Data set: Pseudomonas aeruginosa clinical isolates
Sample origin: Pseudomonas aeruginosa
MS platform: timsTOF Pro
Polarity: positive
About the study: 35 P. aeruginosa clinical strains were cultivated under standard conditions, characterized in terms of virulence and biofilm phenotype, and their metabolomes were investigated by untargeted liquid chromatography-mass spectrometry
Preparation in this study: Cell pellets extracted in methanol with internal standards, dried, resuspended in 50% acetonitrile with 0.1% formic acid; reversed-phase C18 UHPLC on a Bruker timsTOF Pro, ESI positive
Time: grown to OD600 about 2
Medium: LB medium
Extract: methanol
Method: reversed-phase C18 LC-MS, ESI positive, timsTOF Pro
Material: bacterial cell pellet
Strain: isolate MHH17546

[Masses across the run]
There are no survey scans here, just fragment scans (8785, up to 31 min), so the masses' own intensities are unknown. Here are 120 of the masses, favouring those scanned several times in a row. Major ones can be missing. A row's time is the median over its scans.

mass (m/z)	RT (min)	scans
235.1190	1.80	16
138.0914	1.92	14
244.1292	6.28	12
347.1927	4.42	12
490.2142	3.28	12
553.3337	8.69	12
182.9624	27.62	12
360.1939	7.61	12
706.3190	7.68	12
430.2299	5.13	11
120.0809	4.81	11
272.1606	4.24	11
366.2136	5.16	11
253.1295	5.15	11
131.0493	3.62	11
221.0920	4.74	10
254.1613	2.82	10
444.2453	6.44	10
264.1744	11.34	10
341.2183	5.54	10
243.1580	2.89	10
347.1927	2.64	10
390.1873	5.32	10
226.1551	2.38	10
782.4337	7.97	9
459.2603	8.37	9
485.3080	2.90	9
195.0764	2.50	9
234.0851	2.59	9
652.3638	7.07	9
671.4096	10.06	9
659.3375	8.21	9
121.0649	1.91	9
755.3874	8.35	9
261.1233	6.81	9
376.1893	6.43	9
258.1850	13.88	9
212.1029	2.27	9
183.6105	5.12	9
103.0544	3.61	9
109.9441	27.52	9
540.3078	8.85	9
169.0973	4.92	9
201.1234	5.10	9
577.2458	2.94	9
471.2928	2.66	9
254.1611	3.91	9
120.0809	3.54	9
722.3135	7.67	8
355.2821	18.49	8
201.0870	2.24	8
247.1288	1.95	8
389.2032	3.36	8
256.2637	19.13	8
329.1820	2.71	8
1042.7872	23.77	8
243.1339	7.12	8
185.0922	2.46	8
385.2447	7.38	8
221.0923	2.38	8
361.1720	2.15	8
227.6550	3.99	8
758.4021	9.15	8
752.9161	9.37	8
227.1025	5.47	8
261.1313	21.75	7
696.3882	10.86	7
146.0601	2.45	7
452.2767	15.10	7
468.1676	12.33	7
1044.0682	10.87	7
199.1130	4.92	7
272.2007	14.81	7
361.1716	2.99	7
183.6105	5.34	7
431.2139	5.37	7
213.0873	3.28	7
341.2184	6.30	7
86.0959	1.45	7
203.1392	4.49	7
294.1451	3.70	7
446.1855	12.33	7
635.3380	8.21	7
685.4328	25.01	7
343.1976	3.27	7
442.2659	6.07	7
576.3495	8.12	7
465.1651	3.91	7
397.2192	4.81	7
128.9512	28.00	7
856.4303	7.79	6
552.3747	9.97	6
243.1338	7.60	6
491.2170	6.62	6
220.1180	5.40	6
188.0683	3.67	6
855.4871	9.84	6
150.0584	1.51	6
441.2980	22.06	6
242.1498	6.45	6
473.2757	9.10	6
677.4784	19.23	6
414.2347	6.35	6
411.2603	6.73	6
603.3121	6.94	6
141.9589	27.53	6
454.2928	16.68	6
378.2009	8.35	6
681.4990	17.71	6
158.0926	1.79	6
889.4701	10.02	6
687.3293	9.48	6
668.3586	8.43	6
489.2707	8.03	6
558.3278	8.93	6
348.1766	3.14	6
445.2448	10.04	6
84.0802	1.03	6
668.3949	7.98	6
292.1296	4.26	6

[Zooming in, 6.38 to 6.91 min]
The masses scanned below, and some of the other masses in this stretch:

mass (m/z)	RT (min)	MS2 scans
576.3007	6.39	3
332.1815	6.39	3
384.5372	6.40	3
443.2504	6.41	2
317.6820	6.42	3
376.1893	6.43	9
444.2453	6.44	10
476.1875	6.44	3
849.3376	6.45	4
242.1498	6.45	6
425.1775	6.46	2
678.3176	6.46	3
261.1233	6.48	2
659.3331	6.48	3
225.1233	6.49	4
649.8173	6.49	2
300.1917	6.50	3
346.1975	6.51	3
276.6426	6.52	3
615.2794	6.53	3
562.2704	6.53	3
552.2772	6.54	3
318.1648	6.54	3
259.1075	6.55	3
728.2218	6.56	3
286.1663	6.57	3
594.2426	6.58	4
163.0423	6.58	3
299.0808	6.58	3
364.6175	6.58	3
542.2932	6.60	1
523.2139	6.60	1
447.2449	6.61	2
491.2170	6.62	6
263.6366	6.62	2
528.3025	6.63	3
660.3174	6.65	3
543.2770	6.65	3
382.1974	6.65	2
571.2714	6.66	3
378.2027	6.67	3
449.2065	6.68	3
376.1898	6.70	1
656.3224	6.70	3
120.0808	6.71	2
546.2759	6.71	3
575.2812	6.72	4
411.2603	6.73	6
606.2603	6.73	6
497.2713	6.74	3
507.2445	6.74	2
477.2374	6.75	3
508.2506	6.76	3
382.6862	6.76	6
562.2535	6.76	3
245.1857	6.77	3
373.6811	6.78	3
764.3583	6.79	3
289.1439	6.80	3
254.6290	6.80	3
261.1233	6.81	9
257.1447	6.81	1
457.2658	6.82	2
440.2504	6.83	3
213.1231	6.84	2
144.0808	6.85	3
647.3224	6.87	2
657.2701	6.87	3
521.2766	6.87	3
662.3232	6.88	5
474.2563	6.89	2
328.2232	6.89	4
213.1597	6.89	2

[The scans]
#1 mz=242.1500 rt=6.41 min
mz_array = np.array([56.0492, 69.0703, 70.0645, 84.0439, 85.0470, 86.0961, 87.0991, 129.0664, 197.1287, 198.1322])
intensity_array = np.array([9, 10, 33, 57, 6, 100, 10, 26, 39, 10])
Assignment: The ion is C11H20N3O3+.
Assigned peaks: 56.0492 C3H6N+; 69.0703 C5H9+; 70.0645 C4H8N+; 84.0439 C4H6NO+; 86.0961 C5H12N+; 129.0664 C5H9N2O2+; 197.1287 C10H17N2O2+ loss of CH3NO

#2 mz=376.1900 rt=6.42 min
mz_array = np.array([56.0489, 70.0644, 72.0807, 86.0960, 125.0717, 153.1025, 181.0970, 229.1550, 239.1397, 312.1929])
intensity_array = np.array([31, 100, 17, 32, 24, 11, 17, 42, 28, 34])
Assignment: C16H30N3O5S+; most likely C16H29N3O5S as [M+H]+. No structure assigned.
Structure candidates for C16H29N3O5S [M+H]+, most likely first: CCC(C)C(NC(=O)C1CCCN1C(=O)C(N)CCS(C)=O)C(=O)O (in silico) 12%; CC(C)CC(NC(=O)C1CCCN1C(=O)C(N)CCS(C)=O)C(=O)O (in silico) 6%; something else 82%
Assigned peaks: 56.0489 C3H6N+; 70.0644 C4H8N+; 72.0807 C4H10N+; 86.0960 C5H12N+; 125.0717 C6H9N2O+; 153.1025 C8H13N2O+; 181.0970 C9H13N2O2+; 229.1550 C11H21N2O3+; 239.1397 C12H19N2O3+; 312.1929 C15H26N3O4+ loss of CH4OS

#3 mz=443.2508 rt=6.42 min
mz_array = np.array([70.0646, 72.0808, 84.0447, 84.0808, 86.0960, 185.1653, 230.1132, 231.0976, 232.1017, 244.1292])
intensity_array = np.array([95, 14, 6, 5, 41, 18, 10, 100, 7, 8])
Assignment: C20H35N4O7+; most likely C20H34N4O7 as [M+H]+. No structure assigned.
Assigned peaks: 70.0646 C4H8N+; 72.0808 C4H10N+; 84.0447 C4H6NO+; 84.0808 C5H10N+; 86.0960 C5H12N+; 185.1653 C10H21N2O+; 230.1132 C9H16N3O4+; 231.0976 C9H15N2O5+; 244.1292 C10H18N3O4+

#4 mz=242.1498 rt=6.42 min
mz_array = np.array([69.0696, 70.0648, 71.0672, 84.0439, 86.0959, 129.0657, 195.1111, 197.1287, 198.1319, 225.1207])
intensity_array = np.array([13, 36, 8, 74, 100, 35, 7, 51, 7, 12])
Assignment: The ion is C11H20N3O3+.
Assigned peaks: 69.0696 C5H9+; 70.0648 C4H8N+; 84.0439 C4H6NO+; 86.0959 C5H12N+; 129.0657 C5H9N2O2+; 197.1287 C10H17N2O2+ loss of CH3NO

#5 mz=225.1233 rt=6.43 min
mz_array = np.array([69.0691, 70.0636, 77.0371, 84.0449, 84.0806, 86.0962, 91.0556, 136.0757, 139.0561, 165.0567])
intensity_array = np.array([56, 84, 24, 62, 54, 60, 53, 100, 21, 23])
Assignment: The ion is C11H17N2O3+.
Assigned peaks: 69.0691 C5H9+; 84.0449 C4H6NO+; 84.0806 C5H10N+; 86.0962 C5H12N+; 136.0757 C8H10NO+ loss of C3H7NO2

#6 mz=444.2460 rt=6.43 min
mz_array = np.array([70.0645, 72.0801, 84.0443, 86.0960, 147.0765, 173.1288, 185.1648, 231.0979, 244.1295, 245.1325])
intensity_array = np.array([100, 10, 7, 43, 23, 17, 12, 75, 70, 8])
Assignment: C19H34N5O7+; most likely C19H33N5O7 as [M+H]+. No structure assigned.
Assigned peaks: 70.0645 C4H8N+; 72.0801 C4H10N+; 84.0443 C4H6NO+; 86.0960 C5H12N+; 147.0765 C5H11N2O3+; 173.1288 C8H17N2O2+; 185.1648 C10H21N2O+; 231.0979 C9H15N2O5+; 244.1295 C10H18N3O4+

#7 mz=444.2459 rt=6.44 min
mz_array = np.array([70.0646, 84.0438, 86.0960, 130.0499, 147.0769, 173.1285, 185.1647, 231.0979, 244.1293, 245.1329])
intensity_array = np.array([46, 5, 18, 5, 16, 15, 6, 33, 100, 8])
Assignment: C19H34N5O7+; most likely C19H33N5O7 as [M+H]+. No structure assigned.
Assigned peaks: 70.0646 C4H8N+; 84.0438 C4H6NO+; 86.0960 C5H12N+; 130.0499 C5H8NO3+; 147.0769 C5H11N2O3+; 173.1285 C8H17N2O2+; 185.1647 C10H21N2O+; 231.0979 C9H15N2O5+; 244.1293 C10H18N3O4+

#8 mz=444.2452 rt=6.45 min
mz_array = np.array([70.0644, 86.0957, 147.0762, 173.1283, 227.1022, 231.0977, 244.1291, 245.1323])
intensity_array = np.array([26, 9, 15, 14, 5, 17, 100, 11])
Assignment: C19H34N5O7+; most likely C19H33N5O7 as [M+H]+. No structure assigned.
Assigned peaks: 70.0644 C4H8N+; 86.0957 C5H12N+; 147.0762 C5H11N2O3+; 173.1283 C8H17N2O2+; 227.1022 C10H15N2O4+; 231.0977 C9H15N2O5+; 244.1291 C10H18N3O4+

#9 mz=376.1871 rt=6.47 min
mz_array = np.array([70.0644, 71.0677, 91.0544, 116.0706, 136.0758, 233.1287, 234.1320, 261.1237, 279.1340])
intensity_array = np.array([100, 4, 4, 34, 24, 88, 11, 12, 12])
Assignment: C19H26N3O5+; most likely C19H25N3O5 as [M+H]+. No structure assigned.
Structure candidates for C19H25N3O5 [M+H]+, most likely first: Pro-Tyr-Pro, O=C(NC(Cc1ccc(O)cc1)C(=O)N1CCCC1C(=O)O)C1CCCN1 46%; Tyr-Pro-Pro, NC(Cc1ccc(O)cc1)C(=O)N1CCCC1C(=O)N1CCCC1C(=O)O 6%; something else 48%
Assigned peaks: 70.0644 C4H8N+; 91.0544 C7H7+; 116.0706 C5H10NO2+; 136.0758 C8H10NO+; 233.1287 C13H17N2O2+; 261.1237 C14H17N2O3+; 279.1340 C14H19N2O4+ loss of C5H7NO

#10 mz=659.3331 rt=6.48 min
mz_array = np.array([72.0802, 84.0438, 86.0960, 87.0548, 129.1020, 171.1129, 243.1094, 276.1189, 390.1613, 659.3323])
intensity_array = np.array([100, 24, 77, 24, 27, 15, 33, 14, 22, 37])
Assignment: C27H47N8O11+; most likely C27H46N8O11 as [M+H]+. No structure assigned. Likely class: Polypeptides.
Assigned peaks: 72.0802 C4H10N+; 84.0438 C4H6NO+; 86.0960 C5H12N+; 87.0548 C3H7N2O+; 129.1020 C6H13N2O+; 171.1129 C8H15N2O2+; 276.1189 C10H18N3O6+; 390.1613 C14H24N5O8+; 659.3323 C27H47N8O11+ precursor

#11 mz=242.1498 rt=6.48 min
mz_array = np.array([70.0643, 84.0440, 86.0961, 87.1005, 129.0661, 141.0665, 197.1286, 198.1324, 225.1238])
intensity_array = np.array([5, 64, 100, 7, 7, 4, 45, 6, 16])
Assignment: The ion is C11H20N3O3+.
Assigned peaks: 70.0643 C4H8N+; 84.0440 C4H6NO+; 86.0961 C5H12N+; 129.0661 C5H9N2O2+; 141.0665 C6H9N2O2+; 197.1286 C10H17N2O2+ loss of CH3NO; 225.1238 C11H17N2O3+ loss of NH3

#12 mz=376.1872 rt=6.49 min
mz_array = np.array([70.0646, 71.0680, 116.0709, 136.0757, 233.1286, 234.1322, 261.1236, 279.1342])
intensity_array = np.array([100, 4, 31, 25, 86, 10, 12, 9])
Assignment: C19H26N3O5+; most likely C19H25N3O5 as [M+H]+. No structure assigned.
Structure candidates for C19H25N3O5 [M+H]+, most likely first: Pro-Tyr-Pro, O=C(NC(Cc1ccc(O)cc1)C(=O)N1CCCC1C(=O)O)C1CCCN1 46%; Tyr-Pro-Pro, NC(Cc1ccc(O)cc1)C(=O)N1CCCC1C(=O)N1CCCC1C(=O)O 6%; something else 48%
Assigned peaks: 70.0646 C4H8N+; 116.0709 C5H10NO2+; 136.0757 C8H10NO+; 233.1286 C13H17N2O2+; 261.1236 C14H17N2O3+; 279.1342 C14H19N2O4+ loss of C5H7NO

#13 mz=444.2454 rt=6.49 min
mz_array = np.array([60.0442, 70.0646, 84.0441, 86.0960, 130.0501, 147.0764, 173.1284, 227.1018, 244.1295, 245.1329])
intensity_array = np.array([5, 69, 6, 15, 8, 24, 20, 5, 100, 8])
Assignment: C19H34N5O7+; most likely C19H33N5O7 as [M+H]+. No structure assigned.
Assigned peaks: 60.0442 C2H6NO+; 70.0646 C4H8N+; 84.0441 C4H6NO+; 86.0960 C5H12N+; 130.0501 C5H8NO3+; 147.0764 C5H11N2O3+; 173.1284 C8H17N2O2+; 227.1018 C10H15N2O4+; 244.1295 C10H18N3O4+

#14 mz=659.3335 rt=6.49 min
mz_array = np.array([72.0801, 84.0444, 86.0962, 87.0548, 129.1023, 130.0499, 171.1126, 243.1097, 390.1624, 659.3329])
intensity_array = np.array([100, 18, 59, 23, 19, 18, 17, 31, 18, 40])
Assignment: C27H47N8O11+; most likely C27H46N8O11 as [M+H]+. No structure assigned.
Assigned peaks: 72.0801 C4H10N+; 84.0444 C4H6NO+; 86.0962 C5H12N+; 87.0548 C3H7N2O+; 129.1023 C6H13N2O+; 130.0499 C5H8NO3+; 171.1126 C8H15N2O2+; 390.1624 C14H24N5O8+; 659.3329 C27H47N8O11+ precursor

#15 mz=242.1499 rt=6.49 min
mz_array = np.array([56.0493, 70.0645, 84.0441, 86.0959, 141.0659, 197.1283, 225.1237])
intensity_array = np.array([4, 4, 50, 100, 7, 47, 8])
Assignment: The ion is C11H20N3O3+.
Assigned peaks: 56.0493 C3H6N+; 70.0645 C4H8N+; 84.0441 C4H6NO+; 86.0959 C5H12N+; 141.0659 C6H9N2O2+; 197.1283 C10H17N2O2+ loss of CH3NO; 225.1237 C11H17N2O3+ loss of NH3

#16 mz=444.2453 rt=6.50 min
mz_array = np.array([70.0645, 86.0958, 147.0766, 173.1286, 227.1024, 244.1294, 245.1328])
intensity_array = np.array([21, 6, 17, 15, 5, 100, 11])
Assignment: C19H34N5O7+; most likely C19H33N5O7 as [M+H]+. No structure assigned.
Structure candidates for C19H33N5O7 [M+H]+, most likely first: CCC(C)C(NC(=O)C(N)CO)C(=O)N1CCCC1C(=O)NC(CCC(N)=O)C(=O)O (in silico) 13%; CC(C)CC(NC(=O)C(N)CO)C(=O)N1CCCC1C(=O)NC(CCC(N)=O)C(=O)O (in silico) 6%; something else 81%
Assigned peaks: 70.0645 C4H8N+; 86.0958 C5H12N+; 147.0766 C5H11N2O3+; 173.1286 C8H17N2O2+; 227.1024 C10H15N2O4+; 244.1294 C10H18N3O4+

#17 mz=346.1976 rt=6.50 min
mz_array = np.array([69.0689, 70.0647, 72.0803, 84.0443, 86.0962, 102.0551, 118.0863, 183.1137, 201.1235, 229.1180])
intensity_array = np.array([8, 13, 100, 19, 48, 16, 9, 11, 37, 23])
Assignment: C15H28N3O6+; most likely C15H27N3O6 as [M+H]+. No structure assigned.
Assigned peaks: 69.0689 C5H9+; 70.0647 C4H8N+; 72.0803 C4H10N+; 84.0443 C4H6NO+; 86.0962 C5H12N+; 102.0551 C4H8NO2+; 118.0863 C5H12NO2+; 183.1137 C9H15N2O2+; 201.1235 C9H17N2O3+; 229.1180 C10H17N2O4+

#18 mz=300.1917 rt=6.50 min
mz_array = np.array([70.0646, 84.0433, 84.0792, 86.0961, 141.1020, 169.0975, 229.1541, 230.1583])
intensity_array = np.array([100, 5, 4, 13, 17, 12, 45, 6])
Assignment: Level 3: related to the [M+H]+ ion of diprotin A, CCC(C)C(N)C(=O)N1CCCC1C(=O)NC(C(=O)O)C(C)CC, with -C3H6 (-42.0470 Da). So [M+H]+ of C14H25N3O4. Treat the relationship as a lead only.
Assigned peaks: 70.0646 C4H8N+; 86.0961 C5H12N+; 141.1020 C7H13N2O+; 169.0975 C8H13N2O2+; 229.1541 C11H21N2O3+ loss of C3H5NO

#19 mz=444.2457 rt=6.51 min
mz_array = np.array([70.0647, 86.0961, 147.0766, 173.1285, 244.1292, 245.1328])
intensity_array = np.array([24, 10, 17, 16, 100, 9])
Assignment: C19H34N5O7+; most likely C19H33N5O7 as [M+H]+. No structure assigned.
Assigned peaks: 70.0647 C4H8N+; 86.0961 C5H12N+; 147.0766 C5H11N2O3+; 173.1285 C8H17N2O2+; 244.1292 C10H18N3O4+

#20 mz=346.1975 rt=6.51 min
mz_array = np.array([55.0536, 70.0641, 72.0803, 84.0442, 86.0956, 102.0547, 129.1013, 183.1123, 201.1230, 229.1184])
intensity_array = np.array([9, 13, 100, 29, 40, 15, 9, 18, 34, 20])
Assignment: C15H28N3O6+; most likely C15H27N3O6 as [M+H]+. No structure assigned.
Assigned peaks: 55.0536 C4H7+; 72.0803 C4H10N+; 84.0442 C4H6NO+; 86.0956 C5H12N+; 102.0547 C4H8NO2+; 129.1013 C6H13N2O+; 183.1123 C9H15N2O2+; 201.1230 C9H17N2O3+; 229.1184 C10H17N2O4+

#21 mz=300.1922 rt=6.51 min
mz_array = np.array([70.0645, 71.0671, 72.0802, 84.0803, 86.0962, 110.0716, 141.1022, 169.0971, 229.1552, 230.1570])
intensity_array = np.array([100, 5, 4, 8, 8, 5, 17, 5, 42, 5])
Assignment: C14H26N3O4+; most likely C14H25N3O4 as [M+H]+. No structure assigned.
Structure candidates for C14H25N3O4 [M+H]+, most likely first: Ala-Pro-Ile, CCC(C)C(NC(=O)C1CCCN1C(=O)C(C)N)C(=O)O 48%; Ala-Pro-Leu, CC(C)CC(NC(=O)C1CCCN1C(=O)C(C)N)C(=O)O 12%; something else 40%
Assigned peaks: 70.0645 C4H8N+; 72.0802 C4H10N+; 84.0803 C5H10N+; 86.0962 C5H12N+; 110.0716 C5H8N3+; 141.1022 C7H13N2O+; 169.0971 C8H13N2O2+; 229.1552 C11H21N2O3+ loss of C3H5NO

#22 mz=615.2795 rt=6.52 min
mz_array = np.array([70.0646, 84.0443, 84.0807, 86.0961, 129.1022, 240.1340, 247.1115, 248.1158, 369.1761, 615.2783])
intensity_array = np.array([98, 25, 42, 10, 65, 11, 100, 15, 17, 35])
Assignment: C26H43N6O9S+; most likely C26H42N6O9S as [M+H]+. No structure assigned.
Structure candidates for C26H42N6O9S [M+H]+, most likely first: CSCCC(NC(=O)C1CCCN1C(=O)C(CCC(=O)O)NC(=O)C(CCCCN)NC(=O)C1CCC(=O)N1)C(=O)O (in silico) 21%; something else 79%
Assigned peaks: 70.0646 C4H8N+; 84.0443 C4H6NO+; 84.0807 C5H10N+; 86.0961 C5H12N+; 129.1022 C6H13N2O+; 240.1340 C11H18N3O3+; 369.1761 C16H25N4O6+; 615.2783 C26H43N6O9S+ precursor

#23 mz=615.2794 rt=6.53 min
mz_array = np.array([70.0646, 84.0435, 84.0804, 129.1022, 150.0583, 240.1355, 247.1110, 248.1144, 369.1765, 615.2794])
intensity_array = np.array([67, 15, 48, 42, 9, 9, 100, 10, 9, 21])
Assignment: C26H43N6O9S+; most likely C26H42N6O9S as [M+H]+. No structure assigned. Likely class: Polypeptides.
Structure candidates for C26H42N6O9S [M+H]+, most likely first: CSCCC(NC(=O)C1CCCN1C(=O)C(CCC(=O)O)NC(=O)C(CCCCN)NC(=O)C1CCC(=O)N1)C(=O)O (in silico) 21%; something else 79%
Assigned peaks: 70.0646 C4H8N+; 84.0435 C4H6NO+; 84.0804 C5H10N+; 129.1022 C6H13N2O+; 150.0583 C5H12NO2S+; 369.1765 C16H25N4O6+; 615.2794 C26H43N6O9S+ precursor

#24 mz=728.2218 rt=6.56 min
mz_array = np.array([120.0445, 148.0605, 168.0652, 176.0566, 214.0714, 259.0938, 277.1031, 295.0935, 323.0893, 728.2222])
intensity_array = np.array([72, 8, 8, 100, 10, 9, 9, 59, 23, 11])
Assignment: Level 4: C40H28F3N7O4 | [M+H]+.
Assigned peaks: 120.0445 C7H6NO+; 148.0605 C5H10NO4+; 168.0652 C8H10NO3+; 176.0566 C7H6N5O+; 214.0714 C10H9F3N2+•; 728.2222 C40H29F3N7O4+ precursor

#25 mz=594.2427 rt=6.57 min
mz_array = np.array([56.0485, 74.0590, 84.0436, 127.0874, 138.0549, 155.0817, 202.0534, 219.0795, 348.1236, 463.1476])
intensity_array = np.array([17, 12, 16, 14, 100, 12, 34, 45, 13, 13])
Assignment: C23H40N5O11S+; most likely C23H39N5O11S as [M+H]+. No structure assigned.
Assigned peaks: 84.0436 C4H6NO+; 127.0874 C6H11N2O+; 138.0549 C7H8NO2+; 155.0817 C7H11N2O2+; 202.0534 C8H12NO3S+; 463.1476 C17H27N4O9S+

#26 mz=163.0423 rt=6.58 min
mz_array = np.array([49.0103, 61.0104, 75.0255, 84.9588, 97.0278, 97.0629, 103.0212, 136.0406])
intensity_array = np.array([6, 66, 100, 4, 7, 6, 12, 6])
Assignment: Tentatively 5-methylsulfanyl-3-oxopentanoic acid, CSCCC(=O)CC(=O)O (C6H10O3S, [M+H]+). A better scan would help confirm this.
Structure candidates for C6H10O3S [M+H]+, most likely first: 5-methylsulfanyl-3-oxopentanoic acid, CSCCC(=O)CC(=O)O 51%; 1,2-dihydroxy-5-(methylthio)pent-1-en-3-one, CSCCC(=O)C(O)=CO 12%; something else 37%
Assigned peaks: 49.0103 CH5S+; 61.0104 C2H5S+; 75.0255 C3H7S+ loss of C3H4O3; 97.0278 C5H5O2+; 103.0212 C4H7OS+ loss of C2H4O2

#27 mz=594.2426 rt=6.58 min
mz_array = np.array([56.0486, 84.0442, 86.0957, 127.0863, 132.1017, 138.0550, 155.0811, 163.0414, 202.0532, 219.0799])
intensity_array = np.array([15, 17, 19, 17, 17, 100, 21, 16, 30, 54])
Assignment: C23H40N5O11S+; most likely C23H39N5O11S as [M+H]+. No structure assigned.
Assigned peaks: 56.0486 C3H6N+; 84.0442 C4H6NO+; 86.0957 C5H12N+; 127.0863 C6H11N2O+; 132.1017 C6H14NO2+; 138.0550 C7H8NO2+; 155.0811 C7H11N2O2+; 202.0532 C8H12NO3S+

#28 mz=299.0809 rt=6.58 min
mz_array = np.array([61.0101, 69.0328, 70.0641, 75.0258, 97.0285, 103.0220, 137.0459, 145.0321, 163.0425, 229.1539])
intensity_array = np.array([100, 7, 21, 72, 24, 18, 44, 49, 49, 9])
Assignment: C11H14N4O4S, seen as [M+H]+. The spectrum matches 5'-Methylthioinosine, CSCC1OC(n2cnc3c(=O)nc[nH]c32)C(O)C1O (MSI level 2).
Assigned peaks: 61.0101 C2H5S+; 69.0328 C4H5O+; 75.0258 C3H7S+; 97.0285 C5H5O2+; 103.0220 C4H7OS+; 137.0459 C5H5N4O+ from *n1cnc2c(=O)nc[nH]c21; 145.0321 C6H9O2S+; 163.0425 C6H11O3S+ from *C1OC(CSC)C(O)C1O

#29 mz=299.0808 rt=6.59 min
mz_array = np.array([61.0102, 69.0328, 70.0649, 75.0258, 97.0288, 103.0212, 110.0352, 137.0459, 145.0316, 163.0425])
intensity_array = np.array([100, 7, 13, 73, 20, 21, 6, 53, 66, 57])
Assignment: Neutral formula C11H14N4O4S ([M+H]+); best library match 5'-Methylthioinosine, SMILES CSCC1OC(n2cnc3c(=O)nc[nH]c32)C(O)C1O.
Assigned peaks: 61.0102 C2H5S+; 69.0328 C4H5O+; 75.0258 C3H7S+; 97.0288 C5H5O2+; 103.0212 C4H7OS+; 110.0352 C4H4N3O+; 137.0459 C5H5N4O+ from *n1cnc2c(=O)nc[nH]c21; 145.0316 C6H9O2S+; 163.0425 C6H11O3S+ from *C1OC(CSC)C(O)C1O

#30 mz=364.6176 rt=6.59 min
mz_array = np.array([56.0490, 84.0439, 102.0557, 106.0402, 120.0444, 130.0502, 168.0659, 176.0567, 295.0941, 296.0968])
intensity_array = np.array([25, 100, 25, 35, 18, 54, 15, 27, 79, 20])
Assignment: Fragments with one fitting formula: 130.0502 C5H8NO3+, 106.0402 C5H4N3+, 84.0439 C4H6NO+, 56.0490 C3H6N+. Often a marker: 84.0439 (glutamate or glutamine fragment); isomers are possible. Formula: undetermined. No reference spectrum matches.

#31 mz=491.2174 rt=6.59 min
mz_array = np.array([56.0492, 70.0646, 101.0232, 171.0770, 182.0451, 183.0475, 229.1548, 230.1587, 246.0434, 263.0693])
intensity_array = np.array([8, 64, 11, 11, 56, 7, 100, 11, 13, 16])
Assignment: The ion is C20H35N4O8S+.
Assigned peaks: 56.0492 C3H6N+; 70.0646 C4H8N+; 101.0232 C4H5O3+; 171.0770 C7H11N2O3+; 182.0451 C8H8NO4+; 229.1548 C11H21N2O3+; 246.0434 C9H12NO5S+

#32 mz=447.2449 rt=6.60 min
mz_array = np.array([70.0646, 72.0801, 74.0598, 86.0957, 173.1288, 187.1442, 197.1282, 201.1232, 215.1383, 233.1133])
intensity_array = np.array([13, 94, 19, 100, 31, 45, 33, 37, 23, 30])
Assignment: C19H35N4O8+; most likely C19H34N4O8 as [M+H]+. No structure assigned. Likely class: Polypeptides.
Structure candidates for C19H34N4O8 [M+H]+, most likely first: CCC(C)C(N)C(=O)NC(C(=O)NC(C(=O)NC(CC(=O)O)C(=O)O)C(C)C)C(C)O (in silico) 14%; something else 86%
Assigned peaks: 70.0646 C4H8N+; 72.0801 C4H10N+; 74.0598 C3H8NO+; 86.0957 C5H12N+; 173.1288 C8H17N2O2+; 187.1442 C9H19N2O2+; 197.1282 C10H17N2O2+; 201.1232 C9H17N2O3+; 215.1383 C10H19N2O3+; 233.1133 C9H17N2O5+

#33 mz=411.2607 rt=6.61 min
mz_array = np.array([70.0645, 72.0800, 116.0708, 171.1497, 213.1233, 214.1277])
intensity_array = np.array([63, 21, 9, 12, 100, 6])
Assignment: Likely CC(C)C(N)C(=O)NC(C(=O)N1CCCC1C(=O)N1CCCC1C(=O)O)C(C)C or a close isomer (C20H34N4O5, [M+H]+).
Assigned peaks: 70.0645 C4H8N+; 72.0800 C4H10N+; 116.0708 C5H10NO2+; 171.1497 C9H19N2O+; 213.1233 C10H17N2O3+

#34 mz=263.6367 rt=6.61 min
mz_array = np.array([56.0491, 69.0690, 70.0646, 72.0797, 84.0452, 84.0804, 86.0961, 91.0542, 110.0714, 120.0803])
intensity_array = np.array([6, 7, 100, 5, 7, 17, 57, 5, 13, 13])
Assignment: Fragments with one fitting formula: 56.0491 C3H6N+. Formula: undetermined. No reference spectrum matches.

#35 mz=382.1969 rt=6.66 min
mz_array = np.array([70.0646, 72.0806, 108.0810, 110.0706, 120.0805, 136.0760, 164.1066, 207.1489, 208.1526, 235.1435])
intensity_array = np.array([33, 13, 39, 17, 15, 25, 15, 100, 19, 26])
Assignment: Fragments with one fitting formula: 136.0760 C8H10NO+, 120.0805 C8H10N+, 108.0810 C7H10N+, 72.0806 C4H10N+, 70.0646 C4H8N+. Often a marker: 136.0760 (tyrosine immonium), 120.0805 (phenylalanine immonium), 70.0646 (proline immonium); isomers are possible. Formula: undetermined. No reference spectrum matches.

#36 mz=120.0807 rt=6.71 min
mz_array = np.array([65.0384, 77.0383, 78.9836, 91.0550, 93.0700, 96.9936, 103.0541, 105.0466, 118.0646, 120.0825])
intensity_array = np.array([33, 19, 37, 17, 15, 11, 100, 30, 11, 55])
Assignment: Losses from the precursor: NH3 to 103.0541, HCN to 93.0700. Fragments with one fitting formula: 118.0646 C8H8N+, 103.0541 C8H7+, 93.0700 C7H9+, 77.0383 C6H5+, 65.0384 C5H5+. Formula: undetermined. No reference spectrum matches.

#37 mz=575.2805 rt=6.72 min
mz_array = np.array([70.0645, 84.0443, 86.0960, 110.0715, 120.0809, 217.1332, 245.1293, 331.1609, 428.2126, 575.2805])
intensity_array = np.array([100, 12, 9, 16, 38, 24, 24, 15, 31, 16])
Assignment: Likely NC(=O)CCC(NC(=O)C1CCCN1C(=O)C1CCCN1C(=O)C(N)Cc1ccccc1)C(=O)NC(CO)C(=O)O or a close isomer (C27H38N6O8, [M+H]+).
Assigned peaks: 70.0645 C4H8N+; 84.0443 C4H6NO+; 86.0960 C5H12N+; 110.0715 C5H8N3+; 120.0809 C8H10N+; 217.1332 C13H17N2O+; 245.1293 C14H17N2O2+; 331.1609 C13H23N4O6+; 428.2126 C18H30N5O7+; 575.2805 C27H39N6O8+ precursor

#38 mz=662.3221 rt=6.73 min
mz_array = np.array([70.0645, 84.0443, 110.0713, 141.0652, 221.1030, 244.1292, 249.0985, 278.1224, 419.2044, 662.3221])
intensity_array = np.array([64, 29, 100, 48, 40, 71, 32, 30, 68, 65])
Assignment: Best ion formula, uncertain: C29H44N9O9+.
Assigned peaks: 70.0645 C4H8N+; 84.0443 C4H6NO+; 110.0713 C5H8N3+; 141.0652 C6H9N2O2+; 244.1292 C10H18N3O4+; 249.0985 C11H13N4O3+; 419.2044 C19H27N6O5+; 662.3221 C29H44N9O9+ precursor

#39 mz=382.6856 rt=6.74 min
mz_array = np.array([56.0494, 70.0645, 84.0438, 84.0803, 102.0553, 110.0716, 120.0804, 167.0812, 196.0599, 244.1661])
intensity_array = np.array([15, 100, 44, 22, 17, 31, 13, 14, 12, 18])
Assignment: Fragments with one fitting formula: 120.0804 C8H10N+, 110.0716 C5H8N3+, 102.0553 C4H8NO2+, 84.0803 C5H10N+, 84.0438 C4H6NO+, 56.0494 C3H6N+. Often a marker: 110.0716 (histidine immonium), 84.0803 (lysine or pipecolate immonium), 84.0438 (glutamate or glutamine fragment); isomers are possible. Formula: undetermined. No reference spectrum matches.

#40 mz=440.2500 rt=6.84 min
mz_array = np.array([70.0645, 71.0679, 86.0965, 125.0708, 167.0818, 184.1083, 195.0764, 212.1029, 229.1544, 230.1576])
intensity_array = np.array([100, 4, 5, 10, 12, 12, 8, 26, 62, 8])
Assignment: C20H34N5O6+; most likely C20H33N5O6 as [M+H]+. No structure assigned. A better scan would help confirm this.
Assigned peaks: 70.0645 C4H8N+; 86.0965 C5H12N+; 125.0708 C6H9N2O+; 167.0818 C8H11N2O2+; 184.1083 C8H14N3O2+; 195.0764 C9H11N2O3+; 212.1029 C9H14N3O3+; 229.1544 C11H21N2O3+

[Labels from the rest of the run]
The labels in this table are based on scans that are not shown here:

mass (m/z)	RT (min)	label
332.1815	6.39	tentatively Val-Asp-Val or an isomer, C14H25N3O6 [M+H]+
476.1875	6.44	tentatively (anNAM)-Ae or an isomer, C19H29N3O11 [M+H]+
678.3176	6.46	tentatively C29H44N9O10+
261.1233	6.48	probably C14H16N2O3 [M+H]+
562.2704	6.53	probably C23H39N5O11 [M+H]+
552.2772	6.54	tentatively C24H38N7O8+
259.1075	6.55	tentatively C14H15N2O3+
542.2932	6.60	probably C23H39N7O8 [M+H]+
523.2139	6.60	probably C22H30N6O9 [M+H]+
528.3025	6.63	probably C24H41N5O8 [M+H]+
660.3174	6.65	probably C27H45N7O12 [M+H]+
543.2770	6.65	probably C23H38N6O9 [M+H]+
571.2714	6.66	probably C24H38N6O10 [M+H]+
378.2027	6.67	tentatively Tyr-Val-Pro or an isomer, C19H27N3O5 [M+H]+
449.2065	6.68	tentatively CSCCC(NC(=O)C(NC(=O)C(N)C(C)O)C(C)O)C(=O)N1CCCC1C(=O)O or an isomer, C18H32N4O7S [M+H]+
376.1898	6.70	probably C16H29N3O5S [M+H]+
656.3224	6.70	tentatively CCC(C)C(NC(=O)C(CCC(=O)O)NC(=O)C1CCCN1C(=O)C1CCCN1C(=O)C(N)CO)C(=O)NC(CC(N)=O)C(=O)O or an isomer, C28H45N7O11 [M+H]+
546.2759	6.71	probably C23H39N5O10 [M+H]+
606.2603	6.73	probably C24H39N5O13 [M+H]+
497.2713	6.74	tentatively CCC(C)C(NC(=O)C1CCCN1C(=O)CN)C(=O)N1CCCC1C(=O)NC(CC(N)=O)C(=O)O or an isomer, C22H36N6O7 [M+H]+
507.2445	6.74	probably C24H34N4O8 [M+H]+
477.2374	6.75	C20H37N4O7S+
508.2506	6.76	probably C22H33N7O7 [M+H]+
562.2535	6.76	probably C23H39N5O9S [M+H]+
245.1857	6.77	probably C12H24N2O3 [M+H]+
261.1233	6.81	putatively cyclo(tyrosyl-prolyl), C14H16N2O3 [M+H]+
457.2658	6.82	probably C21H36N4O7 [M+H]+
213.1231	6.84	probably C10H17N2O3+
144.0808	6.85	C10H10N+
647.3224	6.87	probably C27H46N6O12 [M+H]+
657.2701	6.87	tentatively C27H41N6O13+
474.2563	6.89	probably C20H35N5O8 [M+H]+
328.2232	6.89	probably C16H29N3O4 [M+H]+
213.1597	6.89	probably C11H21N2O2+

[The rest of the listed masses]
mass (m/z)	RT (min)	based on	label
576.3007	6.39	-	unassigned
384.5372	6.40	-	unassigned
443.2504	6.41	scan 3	probably C20H34N4O7 [M+H]+
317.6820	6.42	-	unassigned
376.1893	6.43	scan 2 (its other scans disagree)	probably C16H29N3O5S [M+H]+
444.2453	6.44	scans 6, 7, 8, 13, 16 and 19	probably C19H33N5O7 [M+H]+
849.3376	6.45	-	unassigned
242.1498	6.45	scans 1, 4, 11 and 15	C11H20N3O3+
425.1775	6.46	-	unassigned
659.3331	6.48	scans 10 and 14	probably C27H46N8O11 [M+H]+
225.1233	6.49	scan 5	C11H17N2O3+
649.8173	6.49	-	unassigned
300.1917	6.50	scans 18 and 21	probably C14H25N3O4 [M+H]+
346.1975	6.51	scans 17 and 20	probably C15H27N3O6 [M+H]+
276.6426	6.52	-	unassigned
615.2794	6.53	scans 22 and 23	probably C26H42N6O9S [M+H]+
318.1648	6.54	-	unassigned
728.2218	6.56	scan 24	probably C40H28F3N7O4 [M+H]+
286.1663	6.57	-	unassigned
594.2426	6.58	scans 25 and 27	probably C23H39N5O11S [M+H]+
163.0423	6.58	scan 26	tentatively 5-methylsulfanyl-3-oxopentanoic acid, C6H10O3S [M+H]+
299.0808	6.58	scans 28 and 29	putatively 5'-Methylthioinosine, C11H14N4O4S [M+H]+
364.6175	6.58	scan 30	unassigned
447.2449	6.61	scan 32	probably C19H34N4O8 [M+H]+
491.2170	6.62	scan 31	C20H35N4O8S+
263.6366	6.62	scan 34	unassigned
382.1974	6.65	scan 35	unassigned
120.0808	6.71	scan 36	unassigned
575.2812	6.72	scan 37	likely NC(=O)CCC(NC(=O)C1CCCN1C(=O)C1CCCN1C(=O)C(N)Cc1ccccc1)C(=O)NC(CO)C(=O)O or an isomer, C27H38N6O8 [M+H]+
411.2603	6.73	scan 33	likely CC(C)C(N)C(=O)NC(C(=O)N1CCCC1C(=O)N1CCCC1C(=O)O)C(C)C or an isomer, C20H34N4O5 [M+H]+
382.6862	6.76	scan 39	unassigned
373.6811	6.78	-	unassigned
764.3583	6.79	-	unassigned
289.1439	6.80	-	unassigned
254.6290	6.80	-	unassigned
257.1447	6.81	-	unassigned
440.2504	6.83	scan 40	probably C20H33N5O6 [M+H]+
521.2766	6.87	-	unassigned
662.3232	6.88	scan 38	tentatively C29H44N9O9+